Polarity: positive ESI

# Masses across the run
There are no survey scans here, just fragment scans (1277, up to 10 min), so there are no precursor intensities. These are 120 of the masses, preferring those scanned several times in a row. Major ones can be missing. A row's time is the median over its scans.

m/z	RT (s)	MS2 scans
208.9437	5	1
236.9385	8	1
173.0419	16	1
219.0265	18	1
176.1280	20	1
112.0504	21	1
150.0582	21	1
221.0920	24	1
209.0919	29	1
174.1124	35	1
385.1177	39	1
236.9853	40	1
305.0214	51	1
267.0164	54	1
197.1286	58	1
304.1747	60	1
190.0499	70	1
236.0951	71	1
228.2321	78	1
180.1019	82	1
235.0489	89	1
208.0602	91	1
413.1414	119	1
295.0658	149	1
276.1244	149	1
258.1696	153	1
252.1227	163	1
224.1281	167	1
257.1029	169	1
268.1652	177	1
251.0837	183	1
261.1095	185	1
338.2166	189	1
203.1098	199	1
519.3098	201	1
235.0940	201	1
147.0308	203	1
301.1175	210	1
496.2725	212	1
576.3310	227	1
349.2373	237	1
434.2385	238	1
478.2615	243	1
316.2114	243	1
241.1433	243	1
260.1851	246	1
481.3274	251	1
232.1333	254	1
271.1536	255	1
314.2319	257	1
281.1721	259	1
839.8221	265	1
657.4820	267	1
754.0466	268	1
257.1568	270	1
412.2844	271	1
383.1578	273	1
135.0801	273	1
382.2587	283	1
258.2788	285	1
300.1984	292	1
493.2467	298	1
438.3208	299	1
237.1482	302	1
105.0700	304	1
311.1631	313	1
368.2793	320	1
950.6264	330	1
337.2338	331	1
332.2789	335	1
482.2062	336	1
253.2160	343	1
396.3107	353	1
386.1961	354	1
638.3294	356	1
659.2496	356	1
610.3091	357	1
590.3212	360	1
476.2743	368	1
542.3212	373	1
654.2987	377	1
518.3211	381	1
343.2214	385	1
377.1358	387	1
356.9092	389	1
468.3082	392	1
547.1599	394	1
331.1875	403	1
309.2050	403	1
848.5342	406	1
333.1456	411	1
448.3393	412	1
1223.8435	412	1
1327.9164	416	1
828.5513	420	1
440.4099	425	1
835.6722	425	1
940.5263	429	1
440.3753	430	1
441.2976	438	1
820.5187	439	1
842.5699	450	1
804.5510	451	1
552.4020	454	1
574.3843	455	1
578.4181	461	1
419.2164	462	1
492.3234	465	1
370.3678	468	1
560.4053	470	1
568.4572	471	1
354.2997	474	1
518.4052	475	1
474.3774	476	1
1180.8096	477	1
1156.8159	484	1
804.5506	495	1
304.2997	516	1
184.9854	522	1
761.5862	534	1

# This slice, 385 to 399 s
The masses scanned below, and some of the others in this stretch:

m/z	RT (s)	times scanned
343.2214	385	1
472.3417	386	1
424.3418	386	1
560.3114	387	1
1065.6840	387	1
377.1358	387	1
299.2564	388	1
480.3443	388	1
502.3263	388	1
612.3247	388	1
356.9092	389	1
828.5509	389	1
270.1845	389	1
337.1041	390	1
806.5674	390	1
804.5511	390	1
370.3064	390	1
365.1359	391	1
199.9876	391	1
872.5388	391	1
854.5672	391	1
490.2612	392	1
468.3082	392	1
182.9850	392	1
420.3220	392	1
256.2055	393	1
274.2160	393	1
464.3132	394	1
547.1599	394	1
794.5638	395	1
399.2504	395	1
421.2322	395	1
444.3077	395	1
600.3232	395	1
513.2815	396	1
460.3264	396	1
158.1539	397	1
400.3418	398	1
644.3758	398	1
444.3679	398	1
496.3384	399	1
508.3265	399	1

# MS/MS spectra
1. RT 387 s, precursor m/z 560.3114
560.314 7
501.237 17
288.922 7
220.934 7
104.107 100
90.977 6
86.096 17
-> Probably LPC 18:1, C26H52NO7P, as [M+K]+.
Annotated peaks:
  86.096 C5H12N+
  104.107 C5H14NO+
  501.237 C23H43KO7P+
  560.314 C26H52KNO7P+ (precursor)

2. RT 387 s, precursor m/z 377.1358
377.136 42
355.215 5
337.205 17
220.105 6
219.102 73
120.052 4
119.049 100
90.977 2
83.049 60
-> Tentative composition C21H22NaO5+.
Annotated peaks:
  83.049 C5H7O+
  119.049 C8H7O+
  219.102 C13H15O3+
  377.136 C21H22NaO5+ (precursor)

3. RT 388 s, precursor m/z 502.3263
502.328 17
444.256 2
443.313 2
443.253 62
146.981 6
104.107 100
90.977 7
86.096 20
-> Likely formula C24H50NO6P ([M+Na]+, ion C24H50NNaO6P+). Class: Glycerophospholipids.
Annotated peaks:
  86.096 C5H12N+
  104.107 C5H14NO+
  146.981 C2H5NaO4P+
  443.253 C21H41NaO6P+
  502.328 C24H50NNaO6P+ (precursor)

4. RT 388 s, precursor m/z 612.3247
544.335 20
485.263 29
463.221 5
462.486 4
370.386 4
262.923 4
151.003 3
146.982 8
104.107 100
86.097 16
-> Low-mass fragments fit 104.107 C5H14NO+, 86.097 C5H12N+. Often a marker: 104.107 (choline), 86.097 (leucine or isoleucine immonium); isomers are possible. No formula scored well. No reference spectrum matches.

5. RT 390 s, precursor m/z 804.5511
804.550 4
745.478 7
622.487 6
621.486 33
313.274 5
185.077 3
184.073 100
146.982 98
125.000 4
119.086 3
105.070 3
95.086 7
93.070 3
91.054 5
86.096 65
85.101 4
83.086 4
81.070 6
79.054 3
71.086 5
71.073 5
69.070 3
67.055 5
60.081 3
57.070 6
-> Tentative composition C44H80NNaO8P+. Class: Glycerophospholipids.
Annotated peaks:
  57.070 C4H9+
  67.055 C5H7+
  71.086 C5H11+
  81.070 C6H9+
  86.096 C5H12N+
  91.054 C7H7+
  95.086 C7H11+
  146.982 C2H5NaO4P+
  313.274 C19H37O3+
  745.478 C41H71NaO8P+
  804.550 C44H80NNaO8P+ (precursor)

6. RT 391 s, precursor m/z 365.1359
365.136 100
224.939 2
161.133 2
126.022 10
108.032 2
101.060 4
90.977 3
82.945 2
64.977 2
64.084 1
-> Tentative composition C20H22NaO5+. A better scan would help confirm this.

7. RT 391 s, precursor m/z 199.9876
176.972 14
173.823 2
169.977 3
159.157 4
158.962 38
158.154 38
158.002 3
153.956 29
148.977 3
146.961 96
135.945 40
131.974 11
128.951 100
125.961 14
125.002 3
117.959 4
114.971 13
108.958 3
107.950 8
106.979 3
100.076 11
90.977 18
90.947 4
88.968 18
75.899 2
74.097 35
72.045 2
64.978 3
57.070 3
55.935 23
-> Reads as inorganic or metal-containing ion.

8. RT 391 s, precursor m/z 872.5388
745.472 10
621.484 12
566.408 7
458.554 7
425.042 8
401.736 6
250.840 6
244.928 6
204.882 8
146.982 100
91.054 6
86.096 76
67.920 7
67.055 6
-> Low-mass fragments fit 91.054 C7H7+, 86.096 C5H12N+. Often a marker: 86.096 (leucine or isoleucine immonium); isomers are possible. No formula scored well. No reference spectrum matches.

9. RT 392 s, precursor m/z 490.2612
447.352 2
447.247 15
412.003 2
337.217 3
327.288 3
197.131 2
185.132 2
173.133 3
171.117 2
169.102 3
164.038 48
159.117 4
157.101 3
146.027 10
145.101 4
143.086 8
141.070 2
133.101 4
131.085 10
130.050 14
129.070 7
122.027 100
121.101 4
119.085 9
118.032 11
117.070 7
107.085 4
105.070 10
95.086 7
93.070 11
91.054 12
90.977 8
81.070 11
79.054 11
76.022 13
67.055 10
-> Ranked ion formulas (unconfirmed): C27H40NO5S+, score 0.76. Assuming C27H40NO5S+: peaks explained: 164.038 C5H10NO3S+, 146.027 C5H8NO2S+, 145.101 C11H13+, 143.086 C11H11+, 133.101 C10H13+, 131.085 C10H11+, 130.050 C5H8NO3+, 129.070 C10H9+, 122.027 C3H8NO2S+, 121.101 C9H13+, 119.085 C9H11+, 118.032 C4H8NOS+, 117.070 C9H9+, 105.070 C8H9+, 95.086 C7H11+, 93.070 C7H9+, 91.054 C7H7+, 81.070 C6H9+, 79.054 C6H7+, 76.022 C2H6NS+, 67.055 C5H7+. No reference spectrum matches.

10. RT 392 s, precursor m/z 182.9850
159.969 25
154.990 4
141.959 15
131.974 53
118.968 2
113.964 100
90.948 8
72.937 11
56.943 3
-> Reads as inorganic or metal-containing ion.

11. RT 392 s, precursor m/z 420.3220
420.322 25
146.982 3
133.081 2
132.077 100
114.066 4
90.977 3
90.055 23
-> Ranked ion formulas (unconfirmed): C24H42N3O3+, score 0.69. The first would be C24H41N3O3 as [M+H]+. Assuming C24H42N3O3+: fragment formulas: 132.077 C4H10N3O2+, 90.055 C3H8NO2+. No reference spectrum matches.

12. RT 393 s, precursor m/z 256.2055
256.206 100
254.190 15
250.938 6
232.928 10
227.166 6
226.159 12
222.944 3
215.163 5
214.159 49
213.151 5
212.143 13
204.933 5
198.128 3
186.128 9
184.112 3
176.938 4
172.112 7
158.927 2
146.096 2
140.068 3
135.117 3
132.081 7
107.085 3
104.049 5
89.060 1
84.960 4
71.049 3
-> Tentative composition C18H26N+.
Annotated peaks:
  104.049 C7H6N+
  107.085 C8H11+
  132.081 C9H10N+
  135.117 C10H15+
  172.112 C12H14N+
  184.112 C13H14N+
  186.128 C13H16N+
  198.128 C14H16N+
  212.143 C15H18N+
  213.151 C15H19N+•
  214.159 C15H20N+
  226.159 C16H20N+
  227.166 C16H21N+•
  256.206 C18H26N+ (precursor)
Candidates for C18H25N [M+H]+, with the chance of each:
  3,5-diethyl-1-phenyl-2-propyl-2H-pyridine, CCCC1C(CC)=CC(CC)=CN1c1ccccc1 (0.47)
  other (0.53)

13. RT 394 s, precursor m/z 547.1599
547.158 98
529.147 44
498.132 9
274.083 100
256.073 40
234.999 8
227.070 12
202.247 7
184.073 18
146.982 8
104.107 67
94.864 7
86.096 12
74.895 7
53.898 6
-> Possibly a dimer of the ion at 274.083. Low-mass fragments fit 104.107 C5H14NO+, 86.096 C5H12N+. Often a marker: 104.107 (choline); isomers are possible. No formula scored well. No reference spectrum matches.

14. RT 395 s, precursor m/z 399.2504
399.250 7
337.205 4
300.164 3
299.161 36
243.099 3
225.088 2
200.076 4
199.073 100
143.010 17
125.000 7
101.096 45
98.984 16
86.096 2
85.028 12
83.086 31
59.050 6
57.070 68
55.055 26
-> Likely Tri(butoxyethyl)phosphate, CCCCOCCOP(=O)(OCCOCCCC)OCCOCCCC (C18H39O7P, [M+H]+). Class: Organic phosphoric acids and derivatives.
Annotated peaks:
  55.055 C4H7+
  57.070 C4H9+ from *CCCC
  59.050 C3H7O+
  83.086 C6H11+
  85.028 C4H5O2+
  98.984 H4O4P+
  101.096 C6H13O+ from *CCOCCCC
  125.000 C2H6O4P+
  143.010 C2H8O5P+
  199.073 C6H16O5P+
  299.161 C12H28O6P+ from *OP(=O)(OCCOCCCC)OCCOCCCC
  399.250 C18H40O7P+ (precursor)
Candidates for C18H39O7P [M+H]+, with the chance of each:
  Tri(butoxyethyl)phosphate, CCCCOCCOP(=O)(OCCOCCCC)OCCOCCCC (0.86)
  other (0.14)

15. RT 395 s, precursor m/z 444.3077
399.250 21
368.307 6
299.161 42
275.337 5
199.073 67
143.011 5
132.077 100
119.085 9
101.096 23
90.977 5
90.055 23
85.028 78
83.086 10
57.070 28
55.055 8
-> Tentative composition C20H47NO7P+. A better scan would help confirm this.
Annotated peaks:
  55.055 C4H7+
  57.070 C4H9+
  83.086 C6H11+
  85.028 C4H5O2+
  101.096 C6H13O+
  119.085 C9H11+
  143.011 C2H8O5P+
  199.073 C6H16O5P+
  299.161 C12H28O6P+
  399.250 C18H40O7P+

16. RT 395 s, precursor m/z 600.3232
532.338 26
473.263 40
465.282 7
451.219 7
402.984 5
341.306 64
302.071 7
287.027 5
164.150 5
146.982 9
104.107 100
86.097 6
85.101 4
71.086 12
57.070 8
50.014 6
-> Low-mass fragments fit 104.107 C5H14NO+, 86.097 C5H12N+, 71.086 C5H11+, 57.070 C4H9+. Often a marker: 104.107 (choline); isomers are possible. No formula scored well. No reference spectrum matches.

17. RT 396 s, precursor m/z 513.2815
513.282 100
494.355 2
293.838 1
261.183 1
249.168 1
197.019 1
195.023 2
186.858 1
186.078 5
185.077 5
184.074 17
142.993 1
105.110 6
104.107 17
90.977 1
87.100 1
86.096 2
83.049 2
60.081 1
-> Low-mass fragments fit 104.107 C5H14NO+, 86.096 C5H12N+, 83.049 C5H7O+, 60.081 C3H10N+. Often a marker: 104.107 (choline); isomers are possible. No formula scored well. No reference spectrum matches.

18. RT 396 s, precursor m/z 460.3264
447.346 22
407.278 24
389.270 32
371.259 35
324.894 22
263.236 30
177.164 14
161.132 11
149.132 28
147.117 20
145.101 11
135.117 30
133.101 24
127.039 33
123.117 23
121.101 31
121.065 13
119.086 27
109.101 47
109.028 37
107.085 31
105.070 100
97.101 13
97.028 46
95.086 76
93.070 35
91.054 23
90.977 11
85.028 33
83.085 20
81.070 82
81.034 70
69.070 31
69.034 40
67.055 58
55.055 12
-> Tentatively the lipid FA 18:2 ester of glucose (C24H42O7, [M+NH4]+).
Annotated peaks:
  55.055 C4H7+
  67.055 C5H7+
  69.034 C4H5O+
  69.070 C5H9+
  81.034 C5H5O+
  81.070 C6H9+
  83.085 C6H11+
  85.028 C4H5O2+
  91.054 C7H7+
  93.070 C7H9+
  95.086 C7H11+
  97.028 C5H5O2+
  97.101 C7H13+
  105.070 C8H9+
  107.085 C8H11+
  109.028 C6H5O2+
  109.101 C8H13+
  119.086 C9H11+
  121.065 C8H9O+
  121.101 C9H13+
  123.117 C9H15+
  127.039 C6H7O3+
  133.101 C10H13+
  135.117 C10H15+
  145.101 C11H13+
  147.117 C11H15+
  149.132 C11H17+
  161.132 C12H17+
  177.164 C13H21+
  263.236 C18H31O+
  371.259 C24H35O3+
  389.270 C24H37O4+
  407.278 C24H39O5+

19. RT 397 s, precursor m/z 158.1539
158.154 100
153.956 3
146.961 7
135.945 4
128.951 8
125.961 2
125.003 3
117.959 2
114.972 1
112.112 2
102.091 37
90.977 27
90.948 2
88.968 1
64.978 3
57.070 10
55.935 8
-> Likely formula C9H19NO ([M+H]+, ion C9H20NO+).

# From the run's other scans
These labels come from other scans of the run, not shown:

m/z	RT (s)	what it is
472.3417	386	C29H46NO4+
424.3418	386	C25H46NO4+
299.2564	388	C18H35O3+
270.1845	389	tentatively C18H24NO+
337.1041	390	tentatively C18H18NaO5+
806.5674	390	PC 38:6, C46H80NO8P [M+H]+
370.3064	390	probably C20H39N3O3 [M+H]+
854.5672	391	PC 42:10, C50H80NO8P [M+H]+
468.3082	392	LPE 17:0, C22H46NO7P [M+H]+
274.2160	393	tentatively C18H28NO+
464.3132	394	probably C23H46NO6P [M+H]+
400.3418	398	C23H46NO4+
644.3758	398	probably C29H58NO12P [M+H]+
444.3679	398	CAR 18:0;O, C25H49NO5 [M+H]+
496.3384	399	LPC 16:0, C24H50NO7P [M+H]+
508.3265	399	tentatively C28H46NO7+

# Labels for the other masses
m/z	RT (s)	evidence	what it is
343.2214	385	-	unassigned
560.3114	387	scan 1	likely LPC 18:1, C26H52NO7P [M+K]+
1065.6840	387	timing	probably [2M+Na]+ of the molecule that gives 560.3114 (likely LPC 18:1)
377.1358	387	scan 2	tentatively C21H22NaO5+
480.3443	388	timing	probably [M+H]+ of the molecule that gives 502.3263 (C24H50NO6P)
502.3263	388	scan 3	probably C24H50NO6P [M+Na]+
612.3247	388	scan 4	unassigned
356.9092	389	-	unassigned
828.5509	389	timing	probably [M+Na]+ of the molecule that gives 806.5674 (PC 38:6)
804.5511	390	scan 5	tentatively C44H80NNaO8P+
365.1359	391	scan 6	tentatively C20H22NaO5+
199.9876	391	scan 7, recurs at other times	probably an inorganic or metal-containing ion (perhaps background, or a peak's tail)
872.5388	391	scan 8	unassigned
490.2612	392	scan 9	unassigned
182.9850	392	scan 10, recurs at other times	probably an inorganic or metal-containing ion (perhaps background, or a peak's tail)
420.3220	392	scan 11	unassigned
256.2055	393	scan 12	tentatively C18H26N+
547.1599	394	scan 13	unassigned
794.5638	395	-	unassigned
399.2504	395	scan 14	likely Tri(butoxyethyl)phosphate, C18H39O7P [M+H]+, usually a lab contaminant
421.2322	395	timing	probably [M+Na]+ of the molecule that gives 399.2504 (likely Tri(butoxyethyl)phosphate), usually a lab contaminant
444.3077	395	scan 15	tentatively C20H47NO7P+
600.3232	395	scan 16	unassigned
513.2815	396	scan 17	unassigned
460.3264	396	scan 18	tentatively FA 18:2 ester of glucose, C24H42O7 [M+NH4]+
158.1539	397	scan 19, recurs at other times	probably C9H19NO [M+H]+ (perhaps background, or a peak's tail)

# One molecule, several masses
- At 387 s, 2 masses probably come from one molecule, likely LPC 18:1 (C26H52NO7P): 560.3114 [M+K]+ and 1065.6840 [2M+Na]+.
- At 388 s, 2 masses probably come from one molecule, C24H50NO6P: 502.3263 [M+Na]+ and 480.3443 [M+H]+.
- At 390 s, 2 masses probably come from one molecule, PC 38:6 (C46H80NO8P): 806.5674 [M+H]+ and 828.5509 [M+Na]+.
- At 395 s, 2 masses probably come from one molecule, likely Tri(butoxyethyl)phosphate (C18H39O7P), usually a lab contaminant: 399.2504 [M+H]+ and 421.2322 [M+Na]+.